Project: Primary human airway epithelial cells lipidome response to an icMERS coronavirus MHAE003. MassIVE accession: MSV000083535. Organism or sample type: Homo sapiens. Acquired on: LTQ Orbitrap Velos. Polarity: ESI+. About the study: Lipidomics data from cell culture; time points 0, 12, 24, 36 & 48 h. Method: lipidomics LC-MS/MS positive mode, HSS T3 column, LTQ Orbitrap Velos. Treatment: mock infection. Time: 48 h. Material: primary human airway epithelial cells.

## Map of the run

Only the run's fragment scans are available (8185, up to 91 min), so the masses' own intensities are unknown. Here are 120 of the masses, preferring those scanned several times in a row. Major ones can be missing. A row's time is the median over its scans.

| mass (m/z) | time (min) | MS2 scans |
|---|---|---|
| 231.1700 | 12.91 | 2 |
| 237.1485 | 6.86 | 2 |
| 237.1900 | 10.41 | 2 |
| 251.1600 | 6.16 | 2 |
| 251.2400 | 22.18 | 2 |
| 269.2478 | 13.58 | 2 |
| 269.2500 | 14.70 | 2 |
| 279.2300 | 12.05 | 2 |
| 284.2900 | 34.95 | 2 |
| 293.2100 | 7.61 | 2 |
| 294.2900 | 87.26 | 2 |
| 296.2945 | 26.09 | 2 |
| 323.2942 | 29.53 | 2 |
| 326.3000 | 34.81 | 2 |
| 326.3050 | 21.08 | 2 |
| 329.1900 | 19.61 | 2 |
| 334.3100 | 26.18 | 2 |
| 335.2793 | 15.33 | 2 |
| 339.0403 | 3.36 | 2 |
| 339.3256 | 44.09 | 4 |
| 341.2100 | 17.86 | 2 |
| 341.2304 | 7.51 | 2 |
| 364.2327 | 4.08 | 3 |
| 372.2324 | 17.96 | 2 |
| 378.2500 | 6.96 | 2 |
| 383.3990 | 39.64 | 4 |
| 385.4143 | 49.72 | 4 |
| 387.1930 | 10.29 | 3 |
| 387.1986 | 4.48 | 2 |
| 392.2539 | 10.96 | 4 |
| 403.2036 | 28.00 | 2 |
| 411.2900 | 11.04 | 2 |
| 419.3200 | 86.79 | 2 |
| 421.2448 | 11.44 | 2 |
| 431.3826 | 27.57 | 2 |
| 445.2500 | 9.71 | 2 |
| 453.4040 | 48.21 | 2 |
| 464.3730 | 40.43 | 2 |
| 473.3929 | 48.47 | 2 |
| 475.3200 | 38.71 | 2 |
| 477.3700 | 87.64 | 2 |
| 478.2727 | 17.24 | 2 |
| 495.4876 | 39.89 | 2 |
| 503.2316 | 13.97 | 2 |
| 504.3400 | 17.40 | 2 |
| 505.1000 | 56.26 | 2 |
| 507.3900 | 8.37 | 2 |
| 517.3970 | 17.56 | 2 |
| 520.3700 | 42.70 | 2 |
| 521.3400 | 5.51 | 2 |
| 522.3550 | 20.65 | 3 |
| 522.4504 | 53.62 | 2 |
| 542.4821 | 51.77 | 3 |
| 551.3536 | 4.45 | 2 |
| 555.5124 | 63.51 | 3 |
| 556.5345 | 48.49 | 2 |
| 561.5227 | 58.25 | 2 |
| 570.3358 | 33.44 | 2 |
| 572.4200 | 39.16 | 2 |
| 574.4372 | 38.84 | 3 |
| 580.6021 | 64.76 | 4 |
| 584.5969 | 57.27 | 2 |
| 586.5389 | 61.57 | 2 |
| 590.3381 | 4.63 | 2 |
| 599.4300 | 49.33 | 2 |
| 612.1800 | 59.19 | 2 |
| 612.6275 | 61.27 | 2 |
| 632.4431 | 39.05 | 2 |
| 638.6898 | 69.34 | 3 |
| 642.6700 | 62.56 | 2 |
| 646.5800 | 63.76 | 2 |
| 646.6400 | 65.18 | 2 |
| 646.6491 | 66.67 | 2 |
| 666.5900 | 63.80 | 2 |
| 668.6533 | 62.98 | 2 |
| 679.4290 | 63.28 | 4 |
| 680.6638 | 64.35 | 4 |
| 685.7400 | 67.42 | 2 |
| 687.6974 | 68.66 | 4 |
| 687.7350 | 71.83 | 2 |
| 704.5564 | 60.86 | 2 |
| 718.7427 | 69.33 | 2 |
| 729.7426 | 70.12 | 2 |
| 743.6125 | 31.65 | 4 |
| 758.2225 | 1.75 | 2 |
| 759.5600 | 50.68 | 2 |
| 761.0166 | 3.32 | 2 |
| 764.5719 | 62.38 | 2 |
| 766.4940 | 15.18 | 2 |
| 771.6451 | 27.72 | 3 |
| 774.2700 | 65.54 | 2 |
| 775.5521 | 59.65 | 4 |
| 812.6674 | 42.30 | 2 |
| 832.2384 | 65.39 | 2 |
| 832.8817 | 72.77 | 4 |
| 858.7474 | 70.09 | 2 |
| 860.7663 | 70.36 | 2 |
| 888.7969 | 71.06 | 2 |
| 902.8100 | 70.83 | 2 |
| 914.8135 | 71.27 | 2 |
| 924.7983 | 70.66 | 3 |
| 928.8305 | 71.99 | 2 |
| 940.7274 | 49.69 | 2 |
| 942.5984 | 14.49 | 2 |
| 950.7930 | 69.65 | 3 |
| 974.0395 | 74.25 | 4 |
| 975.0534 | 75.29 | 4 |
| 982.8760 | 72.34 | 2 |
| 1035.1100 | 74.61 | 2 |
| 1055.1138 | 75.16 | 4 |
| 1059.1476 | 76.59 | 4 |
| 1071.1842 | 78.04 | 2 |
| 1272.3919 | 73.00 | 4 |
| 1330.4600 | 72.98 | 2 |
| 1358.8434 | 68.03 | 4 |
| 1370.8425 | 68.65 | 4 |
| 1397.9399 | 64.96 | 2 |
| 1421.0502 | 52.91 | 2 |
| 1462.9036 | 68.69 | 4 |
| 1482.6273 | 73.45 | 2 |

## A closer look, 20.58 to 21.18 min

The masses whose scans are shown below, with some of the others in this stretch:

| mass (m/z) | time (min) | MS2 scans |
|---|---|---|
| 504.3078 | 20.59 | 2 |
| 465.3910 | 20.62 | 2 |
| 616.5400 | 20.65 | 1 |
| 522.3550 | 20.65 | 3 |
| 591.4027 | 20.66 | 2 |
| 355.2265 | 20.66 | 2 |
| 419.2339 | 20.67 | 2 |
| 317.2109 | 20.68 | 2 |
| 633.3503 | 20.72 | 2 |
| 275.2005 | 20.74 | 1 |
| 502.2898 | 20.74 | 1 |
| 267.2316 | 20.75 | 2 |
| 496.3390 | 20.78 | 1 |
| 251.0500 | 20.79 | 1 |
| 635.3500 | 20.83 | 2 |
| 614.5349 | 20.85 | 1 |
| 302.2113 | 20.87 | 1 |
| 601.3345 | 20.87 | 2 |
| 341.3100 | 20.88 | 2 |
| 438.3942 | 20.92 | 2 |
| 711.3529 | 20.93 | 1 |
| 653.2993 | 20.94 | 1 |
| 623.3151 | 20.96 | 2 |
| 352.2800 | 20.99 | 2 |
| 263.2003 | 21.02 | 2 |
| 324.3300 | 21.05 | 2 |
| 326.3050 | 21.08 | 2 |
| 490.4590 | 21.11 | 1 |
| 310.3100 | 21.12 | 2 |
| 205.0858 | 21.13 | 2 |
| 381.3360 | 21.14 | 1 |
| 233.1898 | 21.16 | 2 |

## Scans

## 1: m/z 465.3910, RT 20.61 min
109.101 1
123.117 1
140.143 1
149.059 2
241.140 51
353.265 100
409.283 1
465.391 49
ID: Tentative formulas, best first: C27H54NaO4+, score 0.13. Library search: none.

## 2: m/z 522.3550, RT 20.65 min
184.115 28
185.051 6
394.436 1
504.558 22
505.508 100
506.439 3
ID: The ion is C26H53NO7P+. This scan alone may not settle the call. Some main peaks are unassigned, so the spectrum may be mixed.

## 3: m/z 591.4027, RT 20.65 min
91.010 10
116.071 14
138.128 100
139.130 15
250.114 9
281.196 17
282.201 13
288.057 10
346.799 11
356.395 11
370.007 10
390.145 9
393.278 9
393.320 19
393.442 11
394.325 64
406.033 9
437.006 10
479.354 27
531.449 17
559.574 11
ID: Small ions: 138.128 C9H16N+, 116.071 C5H10NO2+. No confident formula. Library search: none.

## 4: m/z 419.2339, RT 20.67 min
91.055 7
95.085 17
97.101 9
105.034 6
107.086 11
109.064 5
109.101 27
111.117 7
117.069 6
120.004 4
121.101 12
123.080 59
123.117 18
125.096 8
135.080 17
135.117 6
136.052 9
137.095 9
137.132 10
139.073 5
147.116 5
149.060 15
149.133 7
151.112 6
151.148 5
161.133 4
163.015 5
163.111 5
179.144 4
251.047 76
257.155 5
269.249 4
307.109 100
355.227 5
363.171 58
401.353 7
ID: Mass differences fit C4H8 to 363.171. Small ions: 151.148 C11H19+, 149.133 C11H17+, 137.132 C10H17+, 135.117 C10H15+, 123.117 C9H15+, 121.101 C9H13+, 117.069 C9H9+, 111.117 C8H15+, 109.101 C8H13+, 107.086 C8H11+, 97.101 C7H13+, 95.085 C7H11+, 91.055 C7H7+. Tentative formulas, best first: C24H36O4P+, score 0.16. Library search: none.

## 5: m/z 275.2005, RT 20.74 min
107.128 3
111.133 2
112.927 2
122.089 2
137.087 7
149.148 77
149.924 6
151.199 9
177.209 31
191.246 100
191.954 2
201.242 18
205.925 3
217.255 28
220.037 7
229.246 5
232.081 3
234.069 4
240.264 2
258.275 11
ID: The ion is C18H27O2+. This scan alone may not settle the call. Some main peaks are unassigned, so the spectrum may be mixed.

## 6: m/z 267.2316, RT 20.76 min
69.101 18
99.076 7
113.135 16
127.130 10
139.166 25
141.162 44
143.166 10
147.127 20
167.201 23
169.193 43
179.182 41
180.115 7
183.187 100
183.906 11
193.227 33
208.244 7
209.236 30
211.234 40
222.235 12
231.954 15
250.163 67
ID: The ion is C17H31O2+. This scan alone may not settle the call. Some main peaks are unassigned, so the spectrum may be mixed.

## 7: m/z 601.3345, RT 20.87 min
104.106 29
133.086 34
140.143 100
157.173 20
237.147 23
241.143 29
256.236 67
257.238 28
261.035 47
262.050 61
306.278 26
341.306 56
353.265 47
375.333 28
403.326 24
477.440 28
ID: The ion is C27H54O12P+. Another ion of the same compound would help confirm this.

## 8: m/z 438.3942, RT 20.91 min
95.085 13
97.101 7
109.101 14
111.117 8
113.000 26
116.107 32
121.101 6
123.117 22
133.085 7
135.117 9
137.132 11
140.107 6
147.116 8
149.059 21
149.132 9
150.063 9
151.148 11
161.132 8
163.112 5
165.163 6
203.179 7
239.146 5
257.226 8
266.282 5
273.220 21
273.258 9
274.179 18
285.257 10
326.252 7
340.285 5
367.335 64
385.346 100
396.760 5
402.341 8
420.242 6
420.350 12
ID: Ion formula probably C27H52NO3+.
Peaks:
- 385.346 = C27H45O+
- 367.335 = C27H43+
- 340.285 = C20H38NO3+
- 203.179 = C15H23+
- 165.163 = C12H21+
- 163.112 = C11H15O+
- 161.132 = C12H17+
- 151.148 = C11H19+
- 149.132 = C11H17+
- 149.059 = C9H9O2+
- 147.116 = C11H15+
- 137.132 = C10H17+
- 135.117 = C10H15+
- 123.117 = C9H15+
- 121.101 = C9H13+
- 111.117 = C8H15+
- 109.101 = C8H13+
- 97.101 = C7H13+
- 95.085 = C7H11+

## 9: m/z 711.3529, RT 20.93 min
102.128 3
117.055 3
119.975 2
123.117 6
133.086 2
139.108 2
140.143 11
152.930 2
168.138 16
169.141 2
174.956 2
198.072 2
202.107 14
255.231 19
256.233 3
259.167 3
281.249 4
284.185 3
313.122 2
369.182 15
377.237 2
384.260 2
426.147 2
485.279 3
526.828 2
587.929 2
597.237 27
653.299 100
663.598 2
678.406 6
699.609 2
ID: Small ions: 140.143 C9H18N+, 123.117 C9H15+. No confident formula. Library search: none.

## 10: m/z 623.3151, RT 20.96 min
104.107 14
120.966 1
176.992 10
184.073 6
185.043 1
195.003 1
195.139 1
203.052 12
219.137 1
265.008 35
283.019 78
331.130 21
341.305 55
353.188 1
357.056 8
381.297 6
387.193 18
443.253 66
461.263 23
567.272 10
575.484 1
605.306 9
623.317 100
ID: Probably LPI 18:0, C27H53O12P, as [M+Na]+.
Peaks:
- 623.317 = C27H53NaO12P+ precursor
- 605.306 = C27H51NaO11P+
- 461.263 = C21H43NaO7P+
- 443.253 = C21H41NaO6P+
- 387.193 = C17H33NaO6P+
- 341.305 = C21H41O3+
- 283.019 = C6H13NaO9P+
- 265.008 = C6H11NaO8P+
- 203.052 = C6H12NaO6+
- 176.992 = C3H7NaO5P+

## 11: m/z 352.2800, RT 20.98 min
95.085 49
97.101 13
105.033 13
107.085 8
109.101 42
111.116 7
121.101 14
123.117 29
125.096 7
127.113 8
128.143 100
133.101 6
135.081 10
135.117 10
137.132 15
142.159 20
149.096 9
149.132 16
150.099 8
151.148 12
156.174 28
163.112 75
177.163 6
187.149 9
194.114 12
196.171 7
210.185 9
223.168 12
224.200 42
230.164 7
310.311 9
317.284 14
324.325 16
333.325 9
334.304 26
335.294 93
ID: Small ions: 156.174 C10H22N+, 151.148 C11H19+, 149.132 C11H17+, 142.159 C9H20N+, 137.132 C10H17+, 135.117 C10H15+, 135.081 C9H11O+, 133.101 C10H13+, 128.143 C8H18N+, 127.113 C8H15O+, 123.117 C9H15+, 121.101 C9H13+, 111.116 C8H15+, 109.101 C8H13+, 107.085 C8H11+, 97.101 C7H13+, 95.085 C7H11+. No confident formula. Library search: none.

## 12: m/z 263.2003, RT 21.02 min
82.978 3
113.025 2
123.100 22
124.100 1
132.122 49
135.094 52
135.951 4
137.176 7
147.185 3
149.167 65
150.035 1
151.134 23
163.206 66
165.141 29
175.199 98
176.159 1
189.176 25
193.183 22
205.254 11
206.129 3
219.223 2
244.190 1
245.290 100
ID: The ion is C17H27O2+. This scan alone may not settle the call. Some main peaks are unassigned, so the spectrum may be mixed.

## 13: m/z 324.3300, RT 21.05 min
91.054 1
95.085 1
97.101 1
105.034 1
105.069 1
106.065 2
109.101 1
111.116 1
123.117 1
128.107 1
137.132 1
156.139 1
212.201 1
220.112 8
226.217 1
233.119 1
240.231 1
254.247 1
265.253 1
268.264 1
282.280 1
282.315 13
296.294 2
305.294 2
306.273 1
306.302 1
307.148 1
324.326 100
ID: Small ions: 123.117 C9H15+, 109.101 C8H13+, 106.065 C7H8N+, 105.069 C8H9+, 97.101 C7H13+, 95.085 C7H11+, 91.054 C7H7+. No confident formula. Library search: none.

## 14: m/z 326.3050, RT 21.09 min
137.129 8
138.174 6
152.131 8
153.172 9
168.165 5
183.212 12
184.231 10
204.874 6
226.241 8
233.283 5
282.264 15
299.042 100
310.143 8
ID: The ion is C20H40NO2+. Some main peaks are unassigned, so the spectrum may be mixed.

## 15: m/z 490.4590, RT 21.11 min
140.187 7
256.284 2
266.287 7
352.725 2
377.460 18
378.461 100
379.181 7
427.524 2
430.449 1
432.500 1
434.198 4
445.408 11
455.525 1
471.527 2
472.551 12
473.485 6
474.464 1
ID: The ion is C28H56N7+. This scan alone may not settle the call. Some main peaks are unassigned, so the spectrum may be mixed.

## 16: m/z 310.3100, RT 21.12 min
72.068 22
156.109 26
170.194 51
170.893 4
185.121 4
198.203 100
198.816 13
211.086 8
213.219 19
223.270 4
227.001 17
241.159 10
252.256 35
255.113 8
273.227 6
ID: Ion formula probably C20H40NO+. Some main peaks are unassigned, so the spectrum may be mixed.

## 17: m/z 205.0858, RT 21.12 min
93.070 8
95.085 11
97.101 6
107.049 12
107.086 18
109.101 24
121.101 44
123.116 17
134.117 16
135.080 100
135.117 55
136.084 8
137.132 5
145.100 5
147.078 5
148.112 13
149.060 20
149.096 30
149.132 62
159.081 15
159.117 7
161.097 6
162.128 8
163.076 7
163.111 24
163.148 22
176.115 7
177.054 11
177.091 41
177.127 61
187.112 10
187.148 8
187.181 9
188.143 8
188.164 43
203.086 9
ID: The ion is C12H13O3+.

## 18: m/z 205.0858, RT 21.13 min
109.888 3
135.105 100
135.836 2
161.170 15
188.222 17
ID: The ion is C12H13O3+. This scan alone may not settle the call. Some main peaks are unassigned, so the spectrum may be mixed.

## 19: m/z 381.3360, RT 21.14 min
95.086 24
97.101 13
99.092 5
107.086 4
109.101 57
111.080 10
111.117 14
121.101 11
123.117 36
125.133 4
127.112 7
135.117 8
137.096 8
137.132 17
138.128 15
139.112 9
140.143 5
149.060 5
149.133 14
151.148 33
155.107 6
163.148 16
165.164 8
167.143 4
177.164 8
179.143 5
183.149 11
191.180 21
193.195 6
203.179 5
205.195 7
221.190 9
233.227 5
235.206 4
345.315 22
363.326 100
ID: Likely formula C24H44O3 ([M+H]+, ion C24H45O3+).
Peaks:
- 363.326 = C24H43O2+
- 345.315 = C24H41O+
- 233.227 = C17H29+
- 221.190 = C15H25O+
- 205.195 = C15H25+
- 203.179 = C15H23+
- 193.195 = C14H25+
- 191.180 = C14H23+
- 179.143 = C12H19O+
- 177.164 = C13H21+
- 167.143 = C11H19O+
- 165.164 = C12H21+
- 163.148 = C12H19+
- 155.107 = C9H15O2+
- 151.148 = C11H19+
- 149.133 = C11H17+
- 139.112 = C9H15O+
- 137.132 = C10H17+
- 137.096 = C9H13O+
- 135.117 = C10H15+
- 127.112 = C8H15O+
- 125.133 = C9H17+
- 123.117 = C9H15+
- 121.101 = C9H13+
- 111.117 = C8H15+
- 111.080 = C7H11O+
- 109.101 = C8H13+
- 97.101 = C7H13+
- 95.086 = C7H11+

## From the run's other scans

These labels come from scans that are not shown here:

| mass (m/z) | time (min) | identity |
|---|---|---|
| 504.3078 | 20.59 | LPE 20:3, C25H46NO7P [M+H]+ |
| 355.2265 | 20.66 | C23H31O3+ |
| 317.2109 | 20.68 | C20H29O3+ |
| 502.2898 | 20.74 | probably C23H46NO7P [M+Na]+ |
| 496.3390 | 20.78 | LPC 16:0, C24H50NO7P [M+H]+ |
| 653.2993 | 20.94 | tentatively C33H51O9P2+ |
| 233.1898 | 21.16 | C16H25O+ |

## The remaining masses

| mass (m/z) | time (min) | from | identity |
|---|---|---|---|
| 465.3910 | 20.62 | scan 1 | not assigned |
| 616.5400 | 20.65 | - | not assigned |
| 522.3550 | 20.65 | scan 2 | probably C26H53NO7P+ (the spectrum may be mixed) |
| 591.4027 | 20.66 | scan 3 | not assigned |
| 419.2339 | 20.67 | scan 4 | not assigned |
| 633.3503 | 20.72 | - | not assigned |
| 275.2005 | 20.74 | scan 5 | probably C18H27O2+ (the spectrum may be mixed) |
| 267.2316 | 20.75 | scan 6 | probably C17H31O2+ (the spectrum may be mixed) |
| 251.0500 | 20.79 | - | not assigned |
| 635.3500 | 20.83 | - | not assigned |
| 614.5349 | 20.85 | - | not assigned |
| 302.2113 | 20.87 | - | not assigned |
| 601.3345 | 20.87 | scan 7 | probably C27H54O12P+ |
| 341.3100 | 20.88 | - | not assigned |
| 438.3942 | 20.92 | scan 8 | tentatively C27H52NO3+ |
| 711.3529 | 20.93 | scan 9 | not assigned |
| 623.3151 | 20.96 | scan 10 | likely LPI 18:0, C27H53O12P [M+Na]+ |
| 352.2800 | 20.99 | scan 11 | not assigned |
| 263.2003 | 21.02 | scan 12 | probably C17H27O2+ (the spectrum may be mixed) |
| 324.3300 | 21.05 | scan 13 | not assigned |
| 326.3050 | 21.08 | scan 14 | probably C20H40NO2+ (the spectrum may be mixed) |
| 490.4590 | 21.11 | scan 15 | probably C28H56N7+ (the spectrum may be mixed) |
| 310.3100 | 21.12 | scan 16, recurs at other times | tentatively C20H40NO+ (the spectrum may be mixed) (perhaps background, or a peak's tail) |
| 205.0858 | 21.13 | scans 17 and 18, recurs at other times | probably C12H13O3+ (perhaps background, or a peak's tail) |
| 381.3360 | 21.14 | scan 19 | probably C24H44O3 [M+H]+ |